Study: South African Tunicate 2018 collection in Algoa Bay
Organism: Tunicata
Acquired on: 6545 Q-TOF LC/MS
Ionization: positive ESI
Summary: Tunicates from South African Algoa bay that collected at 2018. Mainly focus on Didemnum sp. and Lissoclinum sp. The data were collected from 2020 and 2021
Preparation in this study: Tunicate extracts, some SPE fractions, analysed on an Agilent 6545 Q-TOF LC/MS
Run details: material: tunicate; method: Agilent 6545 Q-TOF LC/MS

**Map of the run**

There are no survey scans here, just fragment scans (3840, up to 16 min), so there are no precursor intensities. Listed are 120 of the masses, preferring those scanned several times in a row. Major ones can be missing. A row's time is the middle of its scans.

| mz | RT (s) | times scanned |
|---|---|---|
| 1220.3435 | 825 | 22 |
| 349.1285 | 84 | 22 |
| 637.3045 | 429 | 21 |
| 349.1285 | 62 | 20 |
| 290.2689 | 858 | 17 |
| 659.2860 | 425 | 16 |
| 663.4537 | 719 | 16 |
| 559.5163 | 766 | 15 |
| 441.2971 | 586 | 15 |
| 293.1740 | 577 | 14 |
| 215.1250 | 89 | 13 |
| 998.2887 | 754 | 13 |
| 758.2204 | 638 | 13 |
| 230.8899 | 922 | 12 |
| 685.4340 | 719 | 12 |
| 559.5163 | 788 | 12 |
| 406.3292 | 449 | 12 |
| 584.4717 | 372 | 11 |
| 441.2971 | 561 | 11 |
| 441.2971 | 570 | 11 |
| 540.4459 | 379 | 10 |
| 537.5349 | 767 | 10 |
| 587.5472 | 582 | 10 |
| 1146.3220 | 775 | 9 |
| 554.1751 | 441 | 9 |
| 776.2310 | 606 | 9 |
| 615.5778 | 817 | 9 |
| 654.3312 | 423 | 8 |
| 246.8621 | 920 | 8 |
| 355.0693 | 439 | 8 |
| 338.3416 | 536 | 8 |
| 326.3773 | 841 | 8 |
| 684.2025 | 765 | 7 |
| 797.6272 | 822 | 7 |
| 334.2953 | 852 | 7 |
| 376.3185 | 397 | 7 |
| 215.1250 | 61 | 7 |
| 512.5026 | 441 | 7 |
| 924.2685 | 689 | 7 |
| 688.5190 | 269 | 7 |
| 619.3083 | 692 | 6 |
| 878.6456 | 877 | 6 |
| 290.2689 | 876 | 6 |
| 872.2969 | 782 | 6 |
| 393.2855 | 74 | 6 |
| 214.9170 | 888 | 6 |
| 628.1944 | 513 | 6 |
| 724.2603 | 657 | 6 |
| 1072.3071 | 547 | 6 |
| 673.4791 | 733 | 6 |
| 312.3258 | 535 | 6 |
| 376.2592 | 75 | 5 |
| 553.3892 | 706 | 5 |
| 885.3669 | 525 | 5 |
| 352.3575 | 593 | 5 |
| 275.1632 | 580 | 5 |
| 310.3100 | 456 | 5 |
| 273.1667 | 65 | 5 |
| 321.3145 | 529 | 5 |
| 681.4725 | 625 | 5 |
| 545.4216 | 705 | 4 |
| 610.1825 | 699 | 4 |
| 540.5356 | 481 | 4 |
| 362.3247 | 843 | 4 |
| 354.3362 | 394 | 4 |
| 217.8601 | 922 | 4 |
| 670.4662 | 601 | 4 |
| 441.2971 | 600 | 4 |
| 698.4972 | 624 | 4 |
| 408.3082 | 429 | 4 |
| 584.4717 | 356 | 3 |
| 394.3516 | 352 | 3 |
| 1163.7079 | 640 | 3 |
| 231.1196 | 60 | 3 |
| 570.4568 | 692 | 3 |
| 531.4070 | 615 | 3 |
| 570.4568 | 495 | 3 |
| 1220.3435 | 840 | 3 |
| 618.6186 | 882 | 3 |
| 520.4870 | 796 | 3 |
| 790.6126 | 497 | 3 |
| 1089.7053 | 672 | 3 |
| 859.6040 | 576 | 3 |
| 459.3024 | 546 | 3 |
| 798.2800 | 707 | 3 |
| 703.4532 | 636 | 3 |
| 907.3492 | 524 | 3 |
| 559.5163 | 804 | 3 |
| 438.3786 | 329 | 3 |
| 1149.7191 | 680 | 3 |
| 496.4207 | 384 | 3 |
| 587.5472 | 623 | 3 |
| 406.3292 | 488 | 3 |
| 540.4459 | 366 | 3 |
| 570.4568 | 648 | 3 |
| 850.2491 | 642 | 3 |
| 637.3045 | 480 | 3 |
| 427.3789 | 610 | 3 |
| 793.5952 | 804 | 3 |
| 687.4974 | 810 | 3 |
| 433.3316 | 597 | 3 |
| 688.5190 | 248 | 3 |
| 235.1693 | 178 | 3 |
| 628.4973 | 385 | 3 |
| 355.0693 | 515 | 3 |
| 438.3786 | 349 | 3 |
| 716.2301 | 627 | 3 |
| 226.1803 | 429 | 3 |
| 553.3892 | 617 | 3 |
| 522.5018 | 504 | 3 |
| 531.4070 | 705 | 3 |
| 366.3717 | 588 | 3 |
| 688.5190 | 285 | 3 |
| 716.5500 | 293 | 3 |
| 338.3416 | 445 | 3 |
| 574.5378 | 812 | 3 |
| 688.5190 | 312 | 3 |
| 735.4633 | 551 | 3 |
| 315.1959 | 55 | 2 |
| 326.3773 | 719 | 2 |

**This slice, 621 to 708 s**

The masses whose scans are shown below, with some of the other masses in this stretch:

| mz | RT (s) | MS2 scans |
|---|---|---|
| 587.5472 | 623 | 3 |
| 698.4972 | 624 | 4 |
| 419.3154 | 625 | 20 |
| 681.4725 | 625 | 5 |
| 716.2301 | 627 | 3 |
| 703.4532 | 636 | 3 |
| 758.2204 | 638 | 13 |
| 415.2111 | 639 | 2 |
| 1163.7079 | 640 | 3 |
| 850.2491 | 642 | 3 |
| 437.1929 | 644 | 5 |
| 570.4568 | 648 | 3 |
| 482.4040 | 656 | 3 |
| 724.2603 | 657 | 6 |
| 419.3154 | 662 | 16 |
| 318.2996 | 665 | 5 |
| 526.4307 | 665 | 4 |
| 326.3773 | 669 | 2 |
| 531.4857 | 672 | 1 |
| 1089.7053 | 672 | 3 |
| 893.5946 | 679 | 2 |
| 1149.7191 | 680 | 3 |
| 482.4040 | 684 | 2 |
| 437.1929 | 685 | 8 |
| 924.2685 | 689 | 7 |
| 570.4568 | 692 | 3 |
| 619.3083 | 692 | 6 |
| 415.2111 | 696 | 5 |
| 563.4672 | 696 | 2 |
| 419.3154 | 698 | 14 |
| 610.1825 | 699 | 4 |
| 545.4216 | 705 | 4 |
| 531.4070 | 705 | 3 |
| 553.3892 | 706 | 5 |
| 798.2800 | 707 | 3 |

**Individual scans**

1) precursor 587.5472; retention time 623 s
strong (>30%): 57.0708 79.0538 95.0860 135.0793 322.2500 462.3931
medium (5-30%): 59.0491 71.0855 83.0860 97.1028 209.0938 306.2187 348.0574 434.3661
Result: Small ions: 95.0860 C7H11+, 83.0860 C6H11+, 79.0538 C6H7+, 71.0855 C5H11+, 59.0491 C3H7O+. No confident formula. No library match.

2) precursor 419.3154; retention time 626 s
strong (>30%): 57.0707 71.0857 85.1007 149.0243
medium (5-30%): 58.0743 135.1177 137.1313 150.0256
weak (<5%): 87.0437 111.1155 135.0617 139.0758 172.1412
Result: Small ions: 85.1007 C6H13+, 71.0857 C5H11+, 57.0707 C4H9+. No confident formula. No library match.

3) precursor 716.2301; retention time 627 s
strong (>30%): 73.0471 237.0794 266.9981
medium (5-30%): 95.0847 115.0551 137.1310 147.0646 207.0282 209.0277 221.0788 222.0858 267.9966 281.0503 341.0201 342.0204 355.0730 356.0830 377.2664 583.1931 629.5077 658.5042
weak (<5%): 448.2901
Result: Likely siloxane background ion. This scan alone may not settle the call.

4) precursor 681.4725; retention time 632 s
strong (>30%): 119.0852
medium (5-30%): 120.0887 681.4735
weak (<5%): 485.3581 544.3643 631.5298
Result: Best ion formula, uncertain: C42H65O7+. Another ion of the same compound would help confirm this.
Peak formulas, by exact mass:
- 119.0852 C9H11+
- 681.4735 C42H65O7+ (precursor)

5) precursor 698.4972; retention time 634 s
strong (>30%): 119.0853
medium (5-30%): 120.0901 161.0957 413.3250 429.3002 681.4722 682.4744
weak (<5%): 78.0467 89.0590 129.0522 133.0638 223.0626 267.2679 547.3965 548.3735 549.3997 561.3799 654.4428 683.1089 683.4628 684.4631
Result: Best ion formula, uncertain: C42H68NO7+.
Peak formulas, by exact mass:
- 119.0853 C9H11+
- 161.0957 C11H13O+
- 413.3250 C24H45O5+
- 429.3002 C27H41O4+
- 681.4722 C42H65O7+ loss of NH3
Candidates for C42H64O7 [M+NH4]+, with the chance of each:
- CCCCCCCCCCCCCCCCCC(=O)OCC(O)C1OC(c2ccc(C)c(C)c2)OC2COC(c3ccc(C)c(C)c3)OC21 0.33
- none of these 0.67

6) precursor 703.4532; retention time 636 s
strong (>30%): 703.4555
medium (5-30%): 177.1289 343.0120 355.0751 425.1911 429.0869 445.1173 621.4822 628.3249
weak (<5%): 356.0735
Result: Best ion formula, uncertain: C42H64NaO7+. This scan alone may not settle the call.

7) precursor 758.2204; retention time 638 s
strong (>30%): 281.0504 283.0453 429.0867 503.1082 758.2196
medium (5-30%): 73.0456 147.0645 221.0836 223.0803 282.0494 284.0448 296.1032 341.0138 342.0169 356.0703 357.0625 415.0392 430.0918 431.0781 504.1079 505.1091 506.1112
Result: Likely siloxane background ion. This scan alone may not settle the call.

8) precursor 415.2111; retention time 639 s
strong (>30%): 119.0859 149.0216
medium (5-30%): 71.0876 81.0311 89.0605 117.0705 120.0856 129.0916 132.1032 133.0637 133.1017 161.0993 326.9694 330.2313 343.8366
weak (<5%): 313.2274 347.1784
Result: Tentatively Austinoneol, C=C1C2(C)CC3=C(C)C4(C=CC(=O)OC4(C)C)CCC3(C)C1(C(=O)OC)C(=O)C2O (C24H30O6, [M+H]+).

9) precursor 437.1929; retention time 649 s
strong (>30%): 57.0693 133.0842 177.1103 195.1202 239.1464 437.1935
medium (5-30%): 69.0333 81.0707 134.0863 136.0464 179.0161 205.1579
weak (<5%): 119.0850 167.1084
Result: The ion is C24H30NaO6+. This scan alone may not settle the call.

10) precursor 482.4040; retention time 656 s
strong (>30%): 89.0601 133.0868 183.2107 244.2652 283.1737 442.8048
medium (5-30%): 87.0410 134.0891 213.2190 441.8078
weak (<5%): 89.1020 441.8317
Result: Likely formula C25H52O7 ([M+NH4]+, ion C25H56NO7+). Class: Organooxygen compounds. This scan alone may not settle the call.
Peak formulas, by exact mass:
- 183.2107 C13H27+
- 283.1737 C12H27O7+

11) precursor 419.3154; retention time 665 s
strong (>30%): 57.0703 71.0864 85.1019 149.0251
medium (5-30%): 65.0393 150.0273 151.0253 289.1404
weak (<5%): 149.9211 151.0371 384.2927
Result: Likely formula C26H42O4 ([M+H]+, ion C26H43O4+). Class: Benzene and substituted derivatives. This scan alone may not settle the call.
Peak formulas, by exact mass:
- 57.0703 C4H9+
- 65.0393 C5H5+
- 71.0864 C5H11+
- 85.1019 C6H13+
Candidates for C26H42O4 [M+H]+, with the chance of each:
- Bis(3,5,5-trimethylhexyl) phthalate, CC(CCOC(=O)c1ccccc1C(=O)OCCC(C)CC(C)(C)C)CC(C)(C)C 0.12
- Diisononyl phthalate, CC(C)CCCCCCOC(=O)c1ccccc1C(=O)OCCCCCCC(C)C 0.11
- CC(C)CCCCCCCOC(=O)c1ccccc1C(=O)OCCCCCC(C)C 0.03
- none of these 0.74

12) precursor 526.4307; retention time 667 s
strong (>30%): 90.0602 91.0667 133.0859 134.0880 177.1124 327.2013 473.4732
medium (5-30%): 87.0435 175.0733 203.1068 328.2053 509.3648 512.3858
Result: The ion is C27H60NO8+. This scan alone may not settle the call.

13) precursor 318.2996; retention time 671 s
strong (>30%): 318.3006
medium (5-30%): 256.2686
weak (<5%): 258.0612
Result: Best ion formula, uncertain: C18H40NO3+. This scan alone may not settle the call.

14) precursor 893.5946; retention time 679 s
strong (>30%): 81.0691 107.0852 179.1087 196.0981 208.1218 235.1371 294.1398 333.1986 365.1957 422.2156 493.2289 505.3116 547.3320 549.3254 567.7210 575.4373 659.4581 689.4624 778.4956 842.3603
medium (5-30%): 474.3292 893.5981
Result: Small ions: 107.0852 C8H11+, 81.0691 C6H9+. No confident formula. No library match.

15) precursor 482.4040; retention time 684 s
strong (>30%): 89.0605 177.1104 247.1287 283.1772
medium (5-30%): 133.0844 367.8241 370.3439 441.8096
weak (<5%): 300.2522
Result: Best ion formula, uncertain: C25H56NO7+. This scan alone may not settle the call.

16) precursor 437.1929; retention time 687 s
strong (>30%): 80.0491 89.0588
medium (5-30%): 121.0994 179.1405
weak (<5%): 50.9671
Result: Best ion formula, uncertain: C24H30NaO6+. This scan alone may not settle the call.
Peak formulas, by exact mass:
- 179.1405 C10H20NaO+

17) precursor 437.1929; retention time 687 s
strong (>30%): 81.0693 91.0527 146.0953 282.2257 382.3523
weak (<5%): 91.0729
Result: Best ion formula, uncertain: C24H30NaO6+. This scan alone may not settle the call. Some main peaks are unassigned, so the spectrum may be mixed.

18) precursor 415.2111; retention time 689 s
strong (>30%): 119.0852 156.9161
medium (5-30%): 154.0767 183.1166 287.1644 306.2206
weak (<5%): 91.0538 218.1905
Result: Best ion formula, uncertain: C24H31O6+.
Peak formulas, by exact mass:
- 119.0852 C9H11+
- 154.0767 C12H10+•
- 183.1166 C14H15+
- 287.1644 C18H23O3+

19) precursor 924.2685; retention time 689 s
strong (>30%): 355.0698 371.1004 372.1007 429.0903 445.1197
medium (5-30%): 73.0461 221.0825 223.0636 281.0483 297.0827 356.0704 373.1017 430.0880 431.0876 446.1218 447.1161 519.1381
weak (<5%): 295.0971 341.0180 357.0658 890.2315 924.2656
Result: Likely siloxane background ion. This scan alone may not settle the call.

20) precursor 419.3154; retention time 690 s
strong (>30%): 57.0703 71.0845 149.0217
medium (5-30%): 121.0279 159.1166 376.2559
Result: The ion is C26H43O4+. This scan alone may not settle the call.

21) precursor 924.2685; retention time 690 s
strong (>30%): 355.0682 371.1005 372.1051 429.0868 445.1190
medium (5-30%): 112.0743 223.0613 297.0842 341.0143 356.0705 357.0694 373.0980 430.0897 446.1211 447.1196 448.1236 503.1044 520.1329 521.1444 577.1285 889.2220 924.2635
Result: Likely siloxane background ion. This scan alone may not settle the call.

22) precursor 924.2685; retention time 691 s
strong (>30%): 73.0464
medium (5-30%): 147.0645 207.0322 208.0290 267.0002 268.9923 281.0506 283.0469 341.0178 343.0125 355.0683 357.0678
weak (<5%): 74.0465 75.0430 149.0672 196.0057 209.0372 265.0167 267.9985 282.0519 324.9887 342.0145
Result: Likely siloxane background ion.

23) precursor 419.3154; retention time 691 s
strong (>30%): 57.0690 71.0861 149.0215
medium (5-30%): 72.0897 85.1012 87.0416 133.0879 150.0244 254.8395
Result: The ion is C26H43O4+. Class: Benzene and substituted derivatives. This scan alone may not settle the call.
Peak formulas, by exact mass:
- 57.0690 C4H9+
- 71.0861 C5H11+
- 85.1012 C6H13+
Candidates for C26H42O4 [M+H]+, with the chance of each:
- 2-octadecoxycarbonylbenzoic acid, CCCCCCCCCCCCCCCCCCOC(=O)c1ccccc1C(=O)O 0.08
- Diisononyl phthalate, CC(C)CCCCCCOC(=O)c1ccccc1C(=O)OCCCCCCC(C)C 0.05
- Octyl decyl phthalate, CCCCCCCCCCOC(=O)c1ccccc1C(=O)OCCCCCCCC 0.04
- Dinonyl phthalate, CCCCCCCCCOC(=O)c1ccccc1C(=O)OCCCCCCCCC 0.03
- none of these 0.80

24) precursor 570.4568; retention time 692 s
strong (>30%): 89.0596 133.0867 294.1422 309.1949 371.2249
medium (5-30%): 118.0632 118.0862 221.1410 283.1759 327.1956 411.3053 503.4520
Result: Likely formula C29H60O9 ([M+NH4]+, ion C29H64NO9+). Class: Organooxygen compounds.
Peak formulas, by exact mass:
- 89.0596 C4H9O2+
- 133.0867 C6H13O3+
- 221.1410 C13H19NO2+•
- 283.1759 C12H27O7+
Candidates for C29H60O9 [M+NH4]+, with the chance of each:
- CCCCCCCCCCCC(C)OCCOCCOCCOCCOCCOCCOCCOCCO 0.26
- CCCCCCCCCCCCCOCCOCCOCCOCCOCCOCCOCCOCCO 0.14
- CCCCCCCCCCC(CC)OCCOCCOCCOCCOCCOCCOCCOCCO (in silico) 0.04
- CCCCCCC(CCCCCC)OCCOCCOCCOCCOCCOCCOCCOCCO (in silico) 0.03
- none of these 0.53

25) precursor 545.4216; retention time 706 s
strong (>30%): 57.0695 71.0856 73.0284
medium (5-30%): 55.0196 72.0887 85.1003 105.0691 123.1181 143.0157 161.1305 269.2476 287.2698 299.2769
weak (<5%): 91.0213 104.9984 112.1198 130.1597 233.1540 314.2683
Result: Best ion formula, uncertain: C34H57O5+.
Peak formulas, by exact mass:
- 57.0695 C4H9+
- 71.0856 C5H11+
- 73.0284 C3H5O2+
- 85.1003 C6H13+
- 105.0691 C8H9+
- 269.2476 C17H33O2+

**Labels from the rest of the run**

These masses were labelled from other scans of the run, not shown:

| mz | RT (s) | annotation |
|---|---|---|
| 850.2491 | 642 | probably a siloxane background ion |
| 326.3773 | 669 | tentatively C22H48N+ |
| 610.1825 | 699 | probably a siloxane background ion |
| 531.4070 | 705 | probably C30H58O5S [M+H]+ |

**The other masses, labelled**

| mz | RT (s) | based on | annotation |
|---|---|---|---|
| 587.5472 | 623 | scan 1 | unlabelled |
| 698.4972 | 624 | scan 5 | tentatively C42H68NO7+ |
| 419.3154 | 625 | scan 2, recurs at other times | unlabelled (perhaps background, or a peak's tail) |
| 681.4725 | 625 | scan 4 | tentatively C42H65O7+ |
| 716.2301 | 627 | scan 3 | probably a siloxane background ion |
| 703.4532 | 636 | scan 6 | tentatively C42H64NaO7+ |
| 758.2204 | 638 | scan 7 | probably a siloxane background ion |
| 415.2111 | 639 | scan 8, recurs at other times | tentatively Austinoneol, C24H30O6 [M+H]+ (perhaps background, or a peak's tail) |
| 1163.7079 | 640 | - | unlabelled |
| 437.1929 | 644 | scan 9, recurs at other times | probably C24H30NaO6+ (perhaps background, or a peak's tail) |
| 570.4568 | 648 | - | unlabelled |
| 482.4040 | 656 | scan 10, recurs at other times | probably C25H52O7 [M+NH4]+ (perhaps background, or a peak's tail) |
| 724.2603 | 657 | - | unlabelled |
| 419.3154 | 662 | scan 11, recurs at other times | probably C26H42O4 [M+H]+ (perhaps background, or a peak's tail) |
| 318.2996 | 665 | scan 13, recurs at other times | tentatively C18H40NO3+ (perhaps background, or a peak's tail) |
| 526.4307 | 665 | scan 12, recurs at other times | probably C27H60NO8+ (perhaps background, or a peak's tail) |
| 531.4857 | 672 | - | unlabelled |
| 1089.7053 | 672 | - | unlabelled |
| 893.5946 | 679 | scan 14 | unlabelled |
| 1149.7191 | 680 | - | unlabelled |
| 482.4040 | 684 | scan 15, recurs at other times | tentatively C25H56NO7+ (perhaps background, or a peak's tail) |
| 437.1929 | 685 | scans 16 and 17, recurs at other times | tentatively C24H30NaO6+ (perhaps background, or a peak's tail) |
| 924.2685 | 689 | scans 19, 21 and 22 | probably a siloxane background ion |
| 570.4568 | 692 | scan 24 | probably C29H60O9 [M+NH4]+ |
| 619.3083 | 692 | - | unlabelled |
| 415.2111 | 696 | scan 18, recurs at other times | tentatively C24H31O6+ (perhaps background, or a peak's tail) |
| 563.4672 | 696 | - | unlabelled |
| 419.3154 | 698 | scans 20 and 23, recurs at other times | probably C26H43O4+ (perhaps background, or a peak's tail) |
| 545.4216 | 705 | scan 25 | tentatively C34H57O5+ |
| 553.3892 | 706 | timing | probably [M+Na]+ of the molecule that gives 531.4070 (C30H58O5S) |
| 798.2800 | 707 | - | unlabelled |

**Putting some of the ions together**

- At 705 s, 2 masses probably come from one molecule, C30H58O5S: 531.4070 [M+H]+ and 553.3892 [M+Na]+.